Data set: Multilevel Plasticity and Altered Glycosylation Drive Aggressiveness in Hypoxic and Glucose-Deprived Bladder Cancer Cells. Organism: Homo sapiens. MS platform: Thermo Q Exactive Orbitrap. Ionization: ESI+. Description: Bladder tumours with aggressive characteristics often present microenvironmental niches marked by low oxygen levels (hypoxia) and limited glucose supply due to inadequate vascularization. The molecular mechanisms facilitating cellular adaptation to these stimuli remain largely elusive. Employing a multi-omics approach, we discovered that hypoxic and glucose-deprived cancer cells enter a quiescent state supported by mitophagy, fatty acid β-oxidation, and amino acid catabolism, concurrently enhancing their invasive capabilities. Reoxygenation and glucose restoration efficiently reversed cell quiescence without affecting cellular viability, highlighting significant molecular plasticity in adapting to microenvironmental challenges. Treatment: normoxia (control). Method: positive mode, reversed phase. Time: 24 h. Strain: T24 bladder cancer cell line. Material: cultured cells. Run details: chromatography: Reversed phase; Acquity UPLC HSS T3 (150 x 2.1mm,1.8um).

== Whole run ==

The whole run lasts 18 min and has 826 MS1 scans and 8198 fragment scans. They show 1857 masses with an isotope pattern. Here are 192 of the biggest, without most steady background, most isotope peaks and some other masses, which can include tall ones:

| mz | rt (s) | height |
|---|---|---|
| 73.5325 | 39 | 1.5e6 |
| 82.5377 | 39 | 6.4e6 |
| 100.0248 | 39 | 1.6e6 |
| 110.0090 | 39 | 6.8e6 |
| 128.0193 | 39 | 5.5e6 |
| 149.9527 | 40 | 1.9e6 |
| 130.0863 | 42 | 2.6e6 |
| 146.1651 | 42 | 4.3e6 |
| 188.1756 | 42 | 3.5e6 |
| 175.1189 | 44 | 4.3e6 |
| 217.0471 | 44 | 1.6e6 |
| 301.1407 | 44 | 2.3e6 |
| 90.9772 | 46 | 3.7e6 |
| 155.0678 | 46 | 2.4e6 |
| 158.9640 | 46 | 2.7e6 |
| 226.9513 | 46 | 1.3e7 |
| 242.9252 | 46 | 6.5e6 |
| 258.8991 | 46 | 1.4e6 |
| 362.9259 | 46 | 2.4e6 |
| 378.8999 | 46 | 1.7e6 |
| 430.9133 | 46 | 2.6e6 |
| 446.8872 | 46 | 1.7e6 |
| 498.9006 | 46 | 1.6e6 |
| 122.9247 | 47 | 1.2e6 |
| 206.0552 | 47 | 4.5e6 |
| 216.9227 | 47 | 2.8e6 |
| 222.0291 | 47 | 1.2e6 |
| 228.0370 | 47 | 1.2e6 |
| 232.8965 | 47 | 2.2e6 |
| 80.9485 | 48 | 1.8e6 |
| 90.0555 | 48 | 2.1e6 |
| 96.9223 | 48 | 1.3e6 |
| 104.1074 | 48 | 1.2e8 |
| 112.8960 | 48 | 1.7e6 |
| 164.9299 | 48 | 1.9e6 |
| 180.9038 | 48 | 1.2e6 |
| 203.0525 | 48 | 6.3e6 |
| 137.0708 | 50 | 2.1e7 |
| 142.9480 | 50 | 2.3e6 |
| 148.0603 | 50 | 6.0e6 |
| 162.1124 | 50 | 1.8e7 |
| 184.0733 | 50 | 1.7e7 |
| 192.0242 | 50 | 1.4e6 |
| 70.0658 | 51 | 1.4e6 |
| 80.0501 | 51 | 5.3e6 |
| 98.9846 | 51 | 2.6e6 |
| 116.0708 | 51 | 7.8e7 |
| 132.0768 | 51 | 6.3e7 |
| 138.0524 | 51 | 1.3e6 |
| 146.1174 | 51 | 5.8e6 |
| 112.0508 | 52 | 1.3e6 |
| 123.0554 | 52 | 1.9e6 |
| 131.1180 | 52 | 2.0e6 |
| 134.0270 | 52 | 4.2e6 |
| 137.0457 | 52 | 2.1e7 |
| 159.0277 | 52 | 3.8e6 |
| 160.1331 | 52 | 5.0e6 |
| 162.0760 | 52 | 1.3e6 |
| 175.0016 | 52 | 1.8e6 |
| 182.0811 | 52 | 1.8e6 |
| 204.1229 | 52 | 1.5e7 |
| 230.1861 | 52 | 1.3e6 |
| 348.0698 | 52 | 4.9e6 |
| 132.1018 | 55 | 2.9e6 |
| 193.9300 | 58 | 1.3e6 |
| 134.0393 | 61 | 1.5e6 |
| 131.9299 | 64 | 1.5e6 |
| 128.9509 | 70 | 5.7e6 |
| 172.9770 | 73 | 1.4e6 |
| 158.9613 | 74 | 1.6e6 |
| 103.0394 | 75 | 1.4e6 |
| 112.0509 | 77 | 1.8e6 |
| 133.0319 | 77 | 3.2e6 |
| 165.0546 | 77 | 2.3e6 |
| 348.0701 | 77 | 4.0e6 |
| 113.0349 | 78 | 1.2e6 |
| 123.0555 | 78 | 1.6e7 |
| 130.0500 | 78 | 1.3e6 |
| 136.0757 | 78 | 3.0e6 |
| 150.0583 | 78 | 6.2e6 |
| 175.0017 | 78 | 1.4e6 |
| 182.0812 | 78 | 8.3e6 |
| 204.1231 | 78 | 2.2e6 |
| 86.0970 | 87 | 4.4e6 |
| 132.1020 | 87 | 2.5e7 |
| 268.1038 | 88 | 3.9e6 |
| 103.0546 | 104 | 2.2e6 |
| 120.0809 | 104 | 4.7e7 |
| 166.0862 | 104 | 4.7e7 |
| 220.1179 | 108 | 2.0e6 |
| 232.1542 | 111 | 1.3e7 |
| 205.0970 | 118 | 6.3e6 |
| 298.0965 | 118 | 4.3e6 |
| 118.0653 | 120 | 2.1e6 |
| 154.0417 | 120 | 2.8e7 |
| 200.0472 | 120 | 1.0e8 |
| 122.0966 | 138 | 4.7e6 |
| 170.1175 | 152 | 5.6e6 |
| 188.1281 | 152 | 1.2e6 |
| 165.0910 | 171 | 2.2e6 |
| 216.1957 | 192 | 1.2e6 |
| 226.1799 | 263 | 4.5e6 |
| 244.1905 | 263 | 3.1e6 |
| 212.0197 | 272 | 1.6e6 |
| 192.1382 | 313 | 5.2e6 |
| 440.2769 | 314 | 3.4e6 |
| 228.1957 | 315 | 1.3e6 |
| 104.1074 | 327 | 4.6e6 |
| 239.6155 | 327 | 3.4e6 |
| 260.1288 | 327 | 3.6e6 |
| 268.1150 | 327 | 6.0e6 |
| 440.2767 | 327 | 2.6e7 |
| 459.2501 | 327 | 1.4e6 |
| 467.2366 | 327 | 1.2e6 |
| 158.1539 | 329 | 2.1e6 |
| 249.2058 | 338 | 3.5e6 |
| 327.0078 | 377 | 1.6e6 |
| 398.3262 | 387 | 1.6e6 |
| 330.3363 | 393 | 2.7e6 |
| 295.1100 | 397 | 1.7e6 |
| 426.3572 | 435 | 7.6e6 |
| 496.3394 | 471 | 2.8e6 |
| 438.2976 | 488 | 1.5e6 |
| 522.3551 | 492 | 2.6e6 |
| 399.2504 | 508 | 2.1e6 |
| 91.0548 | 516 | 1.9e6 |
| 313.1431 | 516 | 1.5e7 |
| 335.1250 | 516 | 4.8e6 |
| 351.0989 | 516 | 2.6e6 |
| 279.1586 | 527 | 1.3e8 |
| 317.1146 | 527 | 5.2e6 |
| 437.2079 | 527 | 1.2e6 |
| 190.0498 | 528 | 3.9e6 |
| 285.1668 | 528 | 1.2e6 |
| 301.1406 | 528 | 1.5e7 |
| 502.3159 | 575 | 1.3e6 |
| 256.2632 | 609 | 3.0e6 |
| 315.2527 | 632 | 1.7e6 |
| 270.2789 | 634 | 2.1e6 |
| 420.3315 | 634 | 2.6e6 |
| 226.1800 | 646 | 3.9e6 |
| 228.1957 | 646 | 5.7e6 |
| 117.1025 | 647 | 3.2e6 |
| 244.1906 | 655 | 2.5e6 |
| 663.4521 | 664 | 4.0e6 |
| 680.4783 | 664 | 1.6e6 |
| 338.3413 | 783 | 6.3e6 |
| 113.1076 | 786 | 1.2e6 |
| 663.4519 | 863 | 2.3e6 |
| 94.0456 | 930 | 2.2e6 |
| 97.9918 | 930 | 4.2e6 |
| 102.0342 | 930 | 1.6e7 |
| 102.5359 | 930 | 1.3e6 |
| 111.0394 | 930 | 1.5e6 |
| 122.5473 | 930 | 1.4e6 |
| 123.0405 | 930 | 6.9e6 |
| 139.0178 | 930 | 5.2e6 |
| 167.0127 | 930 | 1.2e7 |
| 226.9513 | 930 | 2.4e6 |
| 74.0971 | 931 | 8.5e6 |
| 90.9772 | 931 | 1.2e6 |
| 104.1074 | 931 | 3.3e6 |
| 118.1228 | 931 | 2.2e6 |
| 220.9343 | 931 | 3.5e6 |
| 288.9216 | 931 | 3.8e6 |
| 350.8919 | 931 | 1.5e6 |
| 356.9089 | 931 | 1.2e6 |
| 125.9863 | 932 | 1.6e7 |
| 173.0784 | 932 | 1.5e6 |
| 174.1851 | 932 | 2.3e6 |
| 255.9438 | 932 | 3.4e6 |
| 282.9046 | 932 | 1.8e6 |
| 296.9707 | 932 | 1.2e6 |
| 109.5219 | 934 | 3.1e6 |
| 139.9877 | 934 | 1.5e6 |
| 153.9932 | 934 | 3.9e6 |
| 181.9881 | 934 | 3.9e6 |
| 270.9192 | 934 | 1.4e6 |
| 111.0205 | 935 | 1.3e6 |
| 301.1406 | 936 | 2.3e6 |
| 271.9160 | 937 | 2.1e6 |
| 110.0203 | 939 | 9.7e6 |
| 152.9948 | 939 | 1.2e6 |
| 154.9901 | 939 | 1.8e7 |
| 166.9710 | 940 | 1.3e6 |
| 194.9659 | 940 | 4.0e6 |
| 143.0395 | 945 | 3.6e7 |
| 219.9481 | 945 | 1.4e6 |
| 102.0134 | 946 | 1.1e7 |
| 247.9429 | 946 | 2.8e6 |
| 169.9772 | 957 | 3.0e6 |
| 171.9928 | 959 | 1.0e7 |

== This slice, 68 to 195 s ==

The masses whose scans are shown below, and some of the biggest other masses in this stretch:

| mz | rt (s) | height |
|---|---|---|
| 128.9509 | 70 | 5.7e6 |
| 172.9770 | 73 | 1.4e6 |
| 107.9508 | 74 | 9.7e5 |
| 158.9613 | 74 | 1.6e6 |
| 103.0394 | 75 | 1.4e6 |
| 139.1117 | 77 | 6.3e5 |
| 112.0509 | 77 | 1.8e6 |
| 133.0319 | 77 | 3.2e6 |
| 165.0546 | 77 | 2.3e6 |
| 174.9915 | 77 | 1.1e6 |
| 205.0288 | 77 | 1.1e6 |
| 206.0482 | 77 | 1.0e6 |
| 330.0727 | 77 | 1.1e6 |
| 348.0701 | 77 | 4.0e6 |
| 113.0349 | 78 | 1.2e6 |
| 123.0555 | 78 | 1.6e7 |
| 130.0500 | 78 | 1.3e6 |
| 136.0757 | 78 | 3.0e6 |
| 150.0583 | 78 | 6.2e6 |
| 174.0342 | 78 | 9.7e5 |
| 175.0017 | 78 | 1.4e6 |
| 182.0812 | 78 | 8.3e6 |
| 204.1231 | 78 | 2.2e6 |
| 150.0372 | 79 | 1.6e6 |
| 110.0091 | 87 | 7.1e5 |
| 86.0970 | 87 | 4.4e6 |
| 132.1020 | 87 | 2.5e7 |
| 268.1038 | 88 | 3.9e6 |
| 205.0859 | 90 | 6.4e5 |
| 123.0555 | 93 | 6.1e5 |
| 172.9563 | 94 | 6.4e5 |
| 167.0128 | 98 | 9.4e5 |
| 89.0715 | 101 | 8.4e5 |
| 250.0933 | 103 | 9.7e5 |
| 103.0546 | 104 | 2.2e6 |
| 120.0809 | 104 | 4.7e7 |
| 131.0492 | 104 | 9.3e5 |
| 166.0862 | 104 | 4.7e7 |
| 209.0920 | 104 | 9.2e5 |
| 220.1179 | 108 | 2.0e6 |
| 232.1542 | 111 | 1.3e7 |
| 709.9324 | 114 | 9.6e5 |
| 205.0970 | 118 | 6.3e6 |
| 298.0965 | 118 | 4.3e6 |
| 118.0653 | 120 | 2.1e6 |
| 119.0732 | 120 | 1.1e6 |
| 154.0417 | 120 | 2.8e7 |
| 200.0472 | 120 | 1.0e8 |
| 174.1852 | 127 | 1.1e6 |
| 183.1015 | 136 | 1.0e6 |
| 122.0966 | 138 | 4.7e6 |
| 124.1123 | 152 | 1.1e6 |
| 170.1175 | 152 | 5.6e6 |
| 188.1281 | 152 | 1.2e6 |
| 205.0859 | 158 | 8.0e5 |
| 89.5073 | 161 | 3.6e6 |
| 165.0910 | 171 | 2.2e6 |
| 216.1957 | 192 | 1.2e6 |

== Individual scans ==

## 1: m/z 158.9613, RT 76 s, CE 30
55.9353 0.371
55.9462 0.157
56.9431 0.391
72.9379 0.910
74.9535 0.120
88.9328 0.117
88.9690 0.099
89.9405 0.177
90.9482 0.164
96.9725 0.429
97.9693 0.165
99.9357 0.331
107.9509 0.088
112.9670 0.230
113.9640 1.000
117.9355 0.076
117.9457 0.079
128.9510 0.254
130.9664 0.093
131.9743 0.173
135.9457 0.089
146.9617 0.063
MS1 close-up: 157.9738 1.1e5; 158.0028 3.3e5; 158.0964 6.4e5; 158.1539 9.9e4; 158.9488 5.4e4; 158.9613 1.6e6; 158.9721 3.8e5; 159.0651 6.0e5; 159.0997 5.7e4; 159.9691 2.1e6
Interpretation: Likely salt cluster ion. Estimated probability 0.80.

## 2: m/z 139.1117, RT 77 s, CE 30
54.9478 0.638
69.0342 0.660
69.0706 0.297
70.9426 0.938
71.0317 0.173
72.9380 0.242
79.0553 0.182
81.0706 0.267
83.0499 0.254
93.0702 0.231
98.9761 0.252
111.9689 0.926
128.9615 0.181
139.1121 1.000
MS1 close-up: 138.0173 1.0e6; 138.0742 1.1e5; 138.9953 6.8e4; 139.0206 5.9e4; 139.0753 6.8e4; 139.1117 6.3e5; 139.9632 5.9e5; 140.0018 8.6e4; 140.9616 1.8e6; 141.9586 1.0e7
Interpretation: Composition C9H15O+; not identified further.

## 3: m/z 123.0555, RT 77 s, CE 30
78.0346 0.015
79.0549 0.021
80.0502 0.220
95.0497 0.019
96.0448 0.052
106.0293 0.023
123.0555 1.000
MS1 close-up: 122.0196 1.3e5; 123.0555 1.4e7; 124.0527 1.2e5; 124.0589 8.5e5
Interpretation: Likely Nicotinamide, NC(=O)c1cccnc1 (C6H6N2O, [M+H]+). Estimated probability 0.88. Likely class: Pyridines and derivatives.
Annotated peaks:
  123.0555 C6H7N2O+ precursor
  106.0293 C6H4NO+ (loss of NH3)
  96.0448 C5H6NO+ (loss of HCN)
  80.0502 C5H6N+ (loss of HNCO)
  78.0346 C5H4N+ (loss of CH3NO)
Chance of each structure for C6H6N2O [M+H]+:
  Nicotinamide, NC(=O)c1cccnc1 (88%)
  something else (12%)

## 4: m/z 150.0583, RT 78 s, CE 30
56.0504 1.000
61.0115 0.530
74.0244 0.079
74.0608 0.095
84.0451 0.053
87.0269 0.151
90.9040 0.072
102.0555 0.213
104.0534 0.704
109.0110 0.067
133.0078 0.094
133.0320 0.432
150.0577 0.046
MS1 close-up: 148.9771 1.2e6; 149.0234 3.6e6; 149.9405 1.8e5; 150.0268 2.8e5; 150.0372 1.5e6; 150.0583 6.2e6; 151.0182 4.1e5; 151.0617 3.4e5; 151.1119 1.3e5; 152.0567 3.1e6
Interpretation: [M+H]+, C5H11NO2S, CSCCC(N)C(=O)O, Methionine [level 2]. Compound class: Organic acids and derivatives / Carboxylic acids and derivatives.
Annotated peaks:
  150.0577 C5H12NO2S+ precursor
  133.0320 C5H9O2S+ (loss of NH3)
  104.0534 C4H10NS+ (loss of CH2O2)
  102.0555 C4H8NO2+ (loss of CH4S)
  87.0269 C4H7S+ (loss of CH5NO2)
  84.0451 C4H6NO+
  74.0608 C3H8NO+ (loss of C2H4OS)
  74.0244 C2H4NO2+ (loss of C3H8S)
  61.0115 C2H5S+ (loss of C3H7NO2)
  56.0504 C3H6N+ (loss of C2H6O2S)

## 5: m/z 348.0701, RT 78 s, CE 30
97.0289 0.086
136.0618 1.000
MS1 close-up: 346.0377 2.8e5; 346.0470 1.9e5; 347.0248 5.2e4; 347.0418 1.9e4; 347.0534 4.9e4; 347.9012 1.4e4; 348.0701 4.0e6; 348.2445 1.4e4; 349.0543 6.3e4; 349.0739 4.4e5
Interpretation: Likely adenosine 5'-monophosphate, Nc1ncnc2c1ncn2C1OC(COP(=O)(O)O)C(O)C1O (C10H14N5O7P, [M+H]+). Estimated probability 0.79. Likely class: Purine nucleotides.
Annotated peaks:
  97.0289 C5H5O2+
Chance of each structure for C10H14N5O7P [M+H]+:
  adenosine 5'-monophosphate, Nc1ncnc2c1ncn2C1OC(COP(=O)(O)O)C(O)C1O (79%)
  2'-Adenylic acid, Nc1ncnc2c1ncn2C1OC(CO)C(O)C1OP(=O)(O)O (5%)
  3'-AMP, Nc1ncnc2c1ncn2C1OC(CO)C(OP(=O)(O)O)C1O (4%)
  7-(5-O-phosphono-ribofuranosyl)-7H-purin-2-amine, N=c1nc2ncn(C3OC(COP(=O)(O)O)C(O)C3O)c2c[nH]1 (3%)
  something else (9%)

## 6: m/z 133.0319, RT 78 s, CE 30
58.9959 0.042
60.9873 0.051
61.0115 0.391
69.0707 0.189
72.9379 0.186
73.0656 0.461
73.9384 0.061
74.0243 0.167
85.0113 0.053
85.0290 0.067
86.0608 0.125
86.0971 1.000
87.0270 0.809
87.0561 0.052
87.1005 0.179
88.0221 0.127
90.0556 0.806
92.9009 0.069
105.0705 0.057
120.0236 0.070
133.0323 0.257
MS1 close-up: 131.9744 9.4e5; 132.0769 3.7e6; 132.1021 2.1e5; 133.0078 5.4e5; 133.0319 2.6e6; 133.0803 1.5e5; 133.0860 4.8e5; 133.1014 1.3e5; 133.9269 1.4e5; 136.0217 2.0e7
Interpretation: Comes out with scan 4, and together they fit one molecule, C5H11NO2S, as [M+H]+ there and [M+H-NH3]+ here. Without that clue: Losses from the precursor: CH2O2 to 87.0270. Fragments with one fitting formula: 87.0561 C3H7N2O+, 85.0290 C4H5O2+, 73.0656 C4H9O+, 69.0707 C5H9+. No confident formula. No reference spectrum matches.

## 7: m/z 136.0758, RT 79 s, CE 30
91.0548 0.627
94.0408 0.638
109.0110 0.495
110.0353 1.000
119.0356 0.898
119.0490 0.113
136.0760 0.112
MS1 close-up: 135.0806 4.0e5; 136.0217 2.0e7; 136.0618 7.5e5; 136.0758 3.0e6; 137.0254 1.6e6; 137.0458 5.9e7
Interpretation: Composition C8H10NO+; not identified further. May be an in-source fragment. The spectrum may be mixed.

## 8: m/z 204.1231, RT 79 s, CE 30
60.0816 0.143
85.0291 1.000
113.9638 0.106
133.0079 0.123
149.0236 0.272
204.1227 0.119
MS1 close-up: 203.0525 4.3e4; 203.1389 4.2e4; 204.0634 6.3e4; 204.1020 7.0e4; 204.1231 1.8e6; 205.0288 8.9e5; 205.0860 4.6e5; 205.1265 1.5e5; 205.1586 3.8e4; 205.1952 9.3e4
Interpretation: Composition C9H18NO4+; not identified further. This scan alone may not settle the call. Estimated probability 0.98.
Annotated peaks:
  204.1227 C9H18NO4+ precursor
  85.0291 C4H5O2+
  60.0816 C3H10N+

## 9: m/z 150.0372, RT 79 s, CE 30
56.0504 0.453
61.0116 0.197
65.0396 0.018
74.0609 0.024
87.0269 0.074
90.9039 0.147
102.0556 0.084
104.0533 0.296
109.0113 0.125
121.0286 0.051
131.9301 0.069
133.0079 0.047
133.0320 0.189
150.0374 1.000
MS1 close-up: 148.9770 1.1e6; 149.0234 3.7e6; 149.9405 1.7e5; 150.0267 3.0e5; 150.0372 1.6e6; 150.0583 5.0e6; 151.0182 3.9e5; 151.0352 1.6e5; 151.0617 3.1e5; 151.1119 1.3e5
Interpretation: Composition C8H8NS+; not identified further. This scan alone may not settle the call. The spectrum may be mixed.

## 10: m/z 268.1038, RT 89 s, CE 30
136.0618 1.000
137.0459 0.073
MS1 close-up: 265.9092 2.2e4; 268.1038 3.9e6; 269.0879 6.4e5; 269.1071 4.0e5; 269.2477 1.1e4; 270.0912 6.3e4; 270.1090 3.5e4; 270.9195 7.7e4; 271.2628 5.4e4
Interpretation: Adenosine, Nc1ncnc2c1ncn2C1OC(CO)C(O)C1O; C10H13N5O4, [M+H]+. No standard was run. Estimated probability 0.92. Likely class: Purine nucleosides.
Annotated peaks:
  137.0459 C5H5N4O+
  136.0618 C5H6N5+ protonated adenine
Chance of each structure for C10H13N5O4 [M+H]+:
  Adenosine, Nc1ncnc2c1ncn2C1OC(CO)C(O)C1O (92%)
  something else (8%)

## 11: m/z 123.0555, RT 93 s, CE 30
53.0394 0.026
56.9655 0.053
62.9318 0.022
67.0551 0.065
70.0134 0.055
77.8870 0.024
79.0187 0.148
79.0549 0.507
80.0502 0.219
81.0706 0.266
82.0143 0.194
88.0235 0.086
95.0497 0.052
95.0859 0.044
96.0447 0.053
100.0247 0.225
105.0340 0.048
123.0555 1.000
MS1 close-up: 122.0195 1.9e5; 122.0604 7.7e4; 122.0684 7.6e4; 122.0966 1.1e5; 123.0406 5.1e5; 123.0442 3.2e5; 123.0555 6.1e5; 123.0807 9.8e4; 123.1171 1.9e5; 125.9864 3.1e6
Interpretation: Nicotinamide, NC(=O)c1cccnc1; C6H6N2O, [M+H]+. No standard was run. The spectrum may be mixed.

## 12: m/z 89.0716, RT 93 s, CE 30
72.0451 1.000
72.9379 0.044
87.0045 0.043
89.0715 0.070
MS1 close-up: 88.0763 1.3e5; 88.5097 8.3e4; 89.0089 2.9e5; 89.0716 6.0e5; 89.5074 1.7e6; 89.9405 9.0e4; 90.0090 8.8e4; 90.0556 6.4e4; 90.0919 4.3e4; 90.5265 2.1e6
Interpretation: Likely formula C3H8N2O ([M+H]+, ion C3H9N2O+). Estimated probability 0.79. The spectrum may be mixed.
Annotated peaks:
  89.0715 C3H9N2O+ precursor
  72.0451 C3H6NO+ (loss of NH3)
Chance of each structure for C3H8N2O [M+H]+:
  1,1-Dimethylurea, CN(C)C(N)=O (7%)
  beta-alaninamide, NCCC(N)=O (7%)
  something else (86%)

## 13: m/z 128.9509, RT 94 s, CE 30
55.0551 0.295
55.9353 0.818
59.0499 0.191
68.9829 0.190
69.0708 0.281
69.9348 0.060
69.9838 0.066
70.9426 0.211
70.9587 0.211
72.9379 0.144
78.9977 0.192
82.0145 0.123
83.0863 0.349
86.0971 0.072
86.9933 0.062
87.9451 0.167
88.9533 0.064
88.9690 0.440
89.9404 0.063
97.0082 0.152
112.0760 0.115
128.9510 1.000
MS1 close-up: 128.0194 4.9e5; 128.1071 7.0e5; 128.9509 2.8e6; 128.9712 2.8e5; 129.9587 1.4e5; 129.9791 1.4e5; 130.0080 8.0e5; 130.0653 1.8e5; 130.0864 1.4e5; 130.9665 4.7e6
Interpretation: Reads as iron adduct ion (FeC2H3NO2+). This scan alone may not settle the call. Estimated probability 0.95.

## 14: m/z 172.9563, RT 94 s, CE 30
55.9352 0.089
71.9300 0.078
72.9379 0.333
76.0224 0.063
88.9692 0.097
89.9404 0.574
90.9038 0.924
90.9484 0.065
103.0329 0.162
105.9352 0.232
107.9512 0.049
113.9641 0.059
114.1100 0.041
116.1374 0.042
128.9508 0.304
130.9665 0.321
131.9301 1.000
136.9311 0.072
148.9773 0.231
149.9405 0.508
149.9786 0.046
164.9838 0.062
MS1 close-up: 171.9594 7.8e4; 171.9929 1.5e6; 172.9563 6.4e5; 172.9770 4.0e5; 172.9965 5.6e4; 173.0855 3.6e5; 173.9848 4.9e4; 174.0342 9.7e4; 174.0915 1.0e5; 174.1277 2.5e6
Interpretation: Likely inorganic or metal-containing ion. Estimated probability 0.80. The spectrum may be mixed.

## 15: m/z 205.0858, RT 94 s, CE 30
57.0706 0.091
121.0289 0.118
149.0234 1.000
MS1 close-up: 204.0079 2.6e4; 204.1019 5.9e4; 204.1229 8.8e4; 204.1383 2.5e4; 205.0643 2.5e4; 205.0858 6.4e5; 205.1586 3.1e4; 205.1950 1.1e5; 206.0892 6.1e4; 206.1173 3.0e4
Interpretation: Likely Monobutyl phthalate, CCCCOC(=O)c1ccccc1C(=O)O or a close isomer (C12H14O4, [M+H-H2O]+). Estimated probability 0.86.
Annotated peaks:
  149.0234 C8H5O3+ (loss of C4H8)
  121.0289 C7H5O2+ (loss of C5H8O)
  57.0706 C4H9+
Chance of each structure for C12H14O4 [M+H-H2O]+:
  Monobutyl phthalate, CCCCOC(=O)c1ccccc1C(=O)O (48%)
  something else (52%)

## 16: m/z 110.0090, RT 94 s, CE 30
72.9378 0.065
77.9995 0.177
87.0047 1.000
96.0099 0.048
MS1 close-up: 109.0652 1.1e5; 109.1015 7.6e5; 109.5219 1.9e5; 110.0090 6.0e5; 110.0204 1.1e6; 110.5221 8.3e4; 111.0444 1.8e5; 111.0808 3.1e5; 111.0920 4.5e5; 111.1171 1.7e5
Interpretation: Reads as magnesium adduct ion (MgC3H4NO2+). Estimated probability 0.76. The spectrum may be mixed.

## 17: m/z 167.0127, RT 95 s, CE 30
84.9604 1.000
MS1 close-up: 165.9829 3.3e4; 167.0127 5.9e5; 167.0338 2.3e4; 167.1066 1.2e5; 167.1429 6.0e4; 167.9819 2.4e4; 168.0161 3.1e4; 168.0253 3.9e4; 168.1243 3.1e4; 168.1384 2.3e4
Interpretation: Likely inorganic or metal-containing ion. Estimated probability 0.80.

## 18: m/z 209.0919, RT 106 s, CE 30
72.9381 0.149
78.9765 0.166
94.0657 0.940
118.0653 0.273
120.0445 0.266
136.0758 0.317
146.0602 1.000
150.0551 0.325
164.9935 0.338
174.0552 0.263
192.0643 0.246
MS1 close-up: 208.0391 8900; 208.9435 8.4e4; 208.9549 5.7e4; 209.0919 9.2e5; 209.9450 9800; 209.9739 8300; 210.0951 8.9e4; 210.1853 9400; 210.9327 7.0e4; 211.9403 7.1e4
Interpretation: Kynurenine, Nc1ccccc1C(=O)CC(N)C(=O)O; C10H12N2O3, [M+H]+. No standard was run. Estimated probability 0.96.
Annotated peaks:
  174.0552 C10H8NO2+ (loss of H2O + NH3)
  150.0551 C8H8NO2+ (loss of C2H5NO)
  146.0602 C9H8NO+ (loss of CH5NO2)
  136.0758 C8H10NO+ from *CC(=O)c1ccccc1N
  120.0445 C7H6NO+ from *C(=O)c1ccccc1N
  118.0653 C8H8N+ (loss of C2H5NO3)
  94.0657 C6H8N+ from *c1ccccc1N
Chance of each structure for C10H12N2O3 [M+H]+:
  Kynurenine, Nc1ccccc1C(=O)CC(N)C(=O)O (96%)
  something else (4%)

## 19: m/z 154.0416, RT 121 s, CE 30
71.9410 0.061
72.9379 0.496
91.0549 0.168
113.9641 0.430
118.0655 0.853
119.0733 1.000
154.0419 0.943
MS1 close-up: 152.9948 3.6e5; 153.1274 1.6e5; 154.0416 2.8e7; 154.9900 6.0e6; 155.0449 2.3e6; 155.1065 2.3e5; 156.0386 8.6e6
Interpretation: Composition C8H9ClN+; not identified further. May be an in-source fragment. Estimated probability 0.99.
Annotated peaks:
  154.0419 C8H9ClN+ precursor
  119.0733 C8H9N+•
  118.0655 C8H8N+ (loss of HCl)
  91.0549 C7H7+ (loss of CH2ClN)

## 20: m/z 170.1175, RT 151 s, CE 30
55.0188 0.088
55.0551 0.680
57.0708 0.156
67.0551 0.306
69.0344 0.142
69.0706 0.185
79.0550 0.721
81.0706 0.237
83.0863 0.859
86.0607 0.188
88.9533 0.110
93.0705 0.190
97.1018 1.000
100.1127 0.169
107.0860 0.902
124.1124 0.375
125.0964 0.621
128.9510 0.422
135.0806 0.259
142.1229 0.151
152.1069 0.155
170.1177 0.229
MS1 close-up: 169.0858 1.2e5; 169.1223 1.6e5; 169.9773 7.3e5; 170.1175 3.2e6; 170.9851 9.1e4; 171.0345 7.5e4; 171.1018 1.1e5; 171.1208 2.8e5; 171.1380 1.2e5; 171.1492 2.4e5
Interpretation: Level 3: related to the [M+H-H2O]+ ion of Azelaic acid, O=C(O)CCCCCCCC(=O)O, with +HN -O (-0.9840 Da). 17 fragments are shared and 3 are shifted. Ion formula C9H16NO2+. Treat the relationship as a lead only.
Annotated peaks:
  170.1177 C9H16NO2+ precursor
  135.0806 C9H11O+ (loss of H2O + NH3)
  125.0964 C8H13O+ (loss of CH3NO)
  124.1124 C8H14N+ (loss of CH2O2)
  107.0860 C8H11+ (loss of CH5NO2)
  100.1127 C6H14N+ (loss of C3H2O2)
  97.1018 C7H13+ (loss of C2H3NO2)
  93.0705 C7H9+ (loss of C2H7NO2)
  86.0607 C4H8NO+ (loss of C5H8O)
  83.0863 C6H11+ (loss of C3H5NO2)
  81.0706 C6H9+ (loss of C3H7NO2)
  79.0550 C6H7+ (loss of C3H9NO2)
  69.0706 C5H9+
  69.0344 C4H5O+
  67.0551 C5H7+
  55.0551 C4H7+
  55.0188 C3H3O+

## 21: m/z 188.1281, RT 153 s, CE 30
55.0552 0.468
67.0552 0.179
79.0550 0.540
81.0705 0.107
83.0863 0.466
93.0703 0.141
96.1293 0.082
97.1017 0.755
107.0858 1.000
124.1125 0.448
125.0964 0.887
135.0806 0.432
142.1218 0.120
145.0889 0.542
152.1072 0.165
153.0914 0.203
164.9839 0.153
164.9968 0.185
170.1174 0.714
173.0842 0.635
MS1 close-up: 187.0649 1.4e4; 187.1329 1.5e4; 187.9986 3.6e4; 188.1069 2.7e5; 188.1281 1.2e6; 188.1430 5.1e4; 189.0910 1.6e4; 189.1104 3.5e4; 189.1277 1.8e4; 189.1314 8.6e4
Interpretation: Likely formula C9H17NO3 ([M+H]+, ion C9H18NO3+). Estimated probability 0.93.
Annotated peaks:
  170.1174 C9H16NO2+ (loss of H2O)
  153.0914 C9H13O2+ (loss of H2O + NH3)
  152.1072 C9H14NO+ (loss of 2 H2O)
  135.0806 C9H11O+ (loss of 2 H2O + NH3)
  125.0964 C8H13O+ (loss of CH5NO2)
  124.1125 C8H14N+ (loss of CH2O2 + H2O)
  107.0858 C8H11+
  97.1017 C7H13+ (loss of C2H5NO3)
  93.0703 C7H9+
  83.0863 C6H11+
  81.0705 C6H9+
  79.0550 C6H7+
  67.0552 C5H7+
  55.0552 C4H7+
Chance of each structure for C9H17NO3 [M+H]+:
  9-amino-9-oxononanoic acid, NC(=O)CCCCCCCC(=O)O (52%)
  8-amino-7-oxononanoic acid, CC(N)C(=O)CCCCCC(=O)O (7%)
  8-amino-2-methyl-8-oxooctanoic acid, CC(CCCCCC(N)=O)C(=O)O (5%)
  something else (36%)

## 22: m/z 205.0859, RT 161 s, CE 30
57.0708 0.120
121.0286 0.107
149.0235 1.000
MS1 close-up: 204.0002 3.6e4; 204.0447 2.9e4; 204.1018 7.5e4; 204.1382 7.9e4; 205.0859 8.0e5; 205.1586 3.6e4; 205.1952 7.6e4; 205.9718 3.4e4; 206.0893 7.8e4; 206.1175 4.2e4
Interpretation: Likely Monobutyl phthalate, CCCCOC(=O)c1ccccc1C(=O)O or a close isomer (C12H14O4, [M+H-H2O]+). Estimated probability 0.86. Likely class: Benzene and substituted derivatives.
Annotated peaks:
  149.0235 C8H5O3+ (loss of C4H8)
  121.0286 C7H5O2+ (loss of C5H8O)
  57.0708 C4H9+
Chance of each structure for C12H14O4 [M+H-H2O]+:
  Monobutyl phthalate, CCCCOC(=O)c1ccccc1C(=O)O (48%)
  something else (52%)

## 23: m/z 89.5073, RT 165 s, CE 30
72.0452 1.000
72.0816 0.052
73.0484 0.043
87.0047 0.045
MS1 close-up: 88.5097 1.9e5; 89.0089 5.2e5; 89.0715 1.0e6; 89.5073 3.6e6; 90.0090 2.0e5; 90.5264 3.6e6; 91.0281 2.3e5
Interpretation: No confident formula. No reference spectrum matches.

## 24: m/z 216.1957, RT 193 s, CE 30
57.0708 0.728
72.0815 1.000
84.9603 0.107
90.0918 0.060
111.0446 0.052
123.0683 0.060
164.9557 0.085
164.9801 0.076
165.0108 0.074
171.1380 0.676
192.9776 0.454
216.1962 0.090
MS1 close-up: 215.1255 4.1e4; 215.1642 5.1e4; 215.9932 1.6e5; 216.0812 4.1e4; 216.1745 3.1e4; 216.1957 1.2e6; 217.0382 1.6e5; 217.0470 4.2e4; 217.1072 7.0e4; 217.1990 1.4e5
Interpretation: Likely formula C12H25NO2 ([M+H]+, ion C12H26NO2+). Estimated probability 0.98.
Annotated peaks:
  216.1962 C12H26NO2+ precursor
  171.1380 C10H19O2+ (loss of C2H7N)
  90.0918 C4H12NO+
  72.0815 C4H10N+
  57.0708 C4H9+

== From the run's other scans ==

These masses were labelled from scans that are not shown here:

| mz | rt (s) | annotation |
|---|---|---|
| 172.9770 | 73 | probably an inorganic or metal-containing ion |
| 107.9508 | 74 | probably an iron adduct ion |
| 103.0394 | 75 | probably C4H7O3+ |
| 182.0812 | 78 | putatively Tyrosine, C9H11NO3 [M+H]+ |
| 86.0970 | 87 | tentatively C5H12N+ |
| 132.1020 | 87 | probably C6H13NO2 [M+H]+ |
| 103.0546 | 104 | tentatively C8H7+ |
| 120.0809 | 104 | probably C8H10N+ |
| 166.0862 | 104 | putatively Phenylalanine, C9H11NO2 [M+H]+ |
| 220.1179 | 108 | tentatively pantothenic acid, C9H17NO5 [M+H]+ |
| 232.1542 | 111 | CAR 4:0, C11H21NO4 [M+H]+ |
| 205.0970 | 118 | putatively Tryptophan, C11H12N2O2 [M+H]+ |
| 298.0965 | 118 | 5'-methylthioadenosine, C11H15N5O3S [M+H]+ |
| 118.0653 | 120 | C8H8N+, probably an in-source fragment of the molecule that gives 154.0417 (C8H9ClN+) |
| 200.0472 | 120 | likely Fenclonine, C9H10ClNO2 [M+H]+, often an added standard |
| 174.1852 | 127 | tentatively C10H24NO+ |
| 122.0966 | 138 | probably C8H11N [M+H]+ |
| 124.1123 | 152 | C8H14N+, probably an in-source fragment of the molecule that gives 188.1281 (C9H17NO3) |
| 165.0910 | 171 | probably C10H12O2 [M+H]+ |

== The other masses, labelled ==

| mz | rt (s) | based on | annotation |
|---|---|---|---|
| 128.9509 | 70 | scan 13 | probably an iron adduct ion |
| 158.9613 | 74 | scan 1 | probably a salt cluster ion |
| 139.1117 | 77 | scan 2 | probably C9H15O+ |
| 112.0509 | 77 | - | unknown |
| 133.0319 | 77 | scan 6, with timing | probably [M+H-NH3]+ of the molecule that gives 150.0583 (putatively Methionine) |
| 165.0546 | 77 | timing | probably [M+H-NH3]+ of the molecule that gives 182.0812 (putatively Tyrosine) |
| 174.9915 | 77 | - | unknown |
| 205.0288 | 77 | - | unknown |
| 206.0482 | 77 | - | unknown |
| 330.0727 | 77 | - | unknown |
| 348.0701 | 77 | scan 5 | likely adenosine 5'-monophosphate, C10H14N5O7P [M+H]+ |
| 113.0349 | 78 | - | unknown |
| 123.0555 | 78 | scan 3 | likely Nicotinamide, C6H6N2O [M+H]+ |
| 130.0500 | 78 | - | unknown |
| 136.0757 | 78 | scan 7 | probably C8H10NO+ (the spectrum may be mixed) |
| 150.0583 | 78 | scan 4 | putatively Methionine, C5H11NO2S [M+H]+ |
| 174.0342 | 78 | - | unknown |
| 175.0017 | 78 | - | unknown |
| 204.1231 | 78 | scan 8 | probably C9H18NO4+ |
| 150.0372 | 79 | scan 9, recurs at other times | probably C8H8NS+ (the spectrum may be mixed) (perhaps background, or a peak's tail) |
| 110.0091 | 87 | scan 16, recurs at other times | probably a magnesium adduct ion (perhaps background, or a peak's tail) |
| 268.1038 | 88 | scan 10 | Adenosine, C10H13N5O4 [M+H]+ |
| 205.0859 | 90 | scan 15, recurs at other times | likely Monobutyl phthalate or an isomer, C12H14O4 [M+H-H2O]+, usually a lab contaminant (perhaps background, or a peak's tail) |
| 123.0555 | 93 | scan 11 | likely Nicotinamide, C6H6N2O [M+H]+ (the spectrum may be mixed) |
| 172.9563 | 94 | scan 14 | probably an inorganic or metal-containing ion |
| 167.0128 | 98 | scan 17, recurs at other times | probably an inorganic or metal-containing ion (perhaps background, or a peak's tail) |
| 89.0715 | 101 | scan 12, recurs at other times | probably C3H8N2O [M+H]+ (the spectrum may be mixed) (perhaps background, or a peak's tail) |
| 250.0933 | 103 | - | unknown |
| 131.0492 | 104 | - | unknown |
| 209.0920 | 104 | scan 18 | Kynurenine, C10H12N2O3 [M+H]+ |
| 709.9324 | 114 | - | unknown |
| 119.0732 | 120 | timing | probably an in-source fragment of the molecule that gives 154.0417 (C8H9ClN+) |
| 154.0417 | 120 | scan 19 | C8H9ClN+ |
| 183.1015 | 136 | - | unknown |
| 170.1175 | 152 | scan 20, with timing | probably [M+H-H2O]+ of the molecule that gives 188.1281 (C9H17NO3) |
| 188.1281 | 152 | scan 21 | probably C9H17NO3 [M+H]+ |
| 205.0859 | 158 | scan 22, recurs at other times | likely Monobutyl phthalate or an isomer, C12H14O4 [M+H-H2O]+, usually a lab contaminant (perhaps background, or a peak's tail) |
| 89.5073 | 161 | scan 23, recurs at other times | unknown (perhaps background, or a peak's tail) |
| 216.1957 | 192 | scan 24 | probably C12H25NO2 [M+H]+ |

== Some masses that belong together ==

- At 78 s, 2 masses probably come from one molecule, putatively Methionine (C5H11NO2S): 150.0583 [M+H]+ and 133.0319 [M+H-NH3]+.
- At 78 s, 2 masses probably come from one molecule, putatively Tyrosine (C9H11NO3): 182.0812 [M+H]+ and 165.0546 [M+H-NH3]+.
- At 152 s, 3 masses probably come from one molecule, C9H17NO3: 188.1281 [M+H]+, 170.1175 [M+H-H2O]+ and 124.1123 fragment.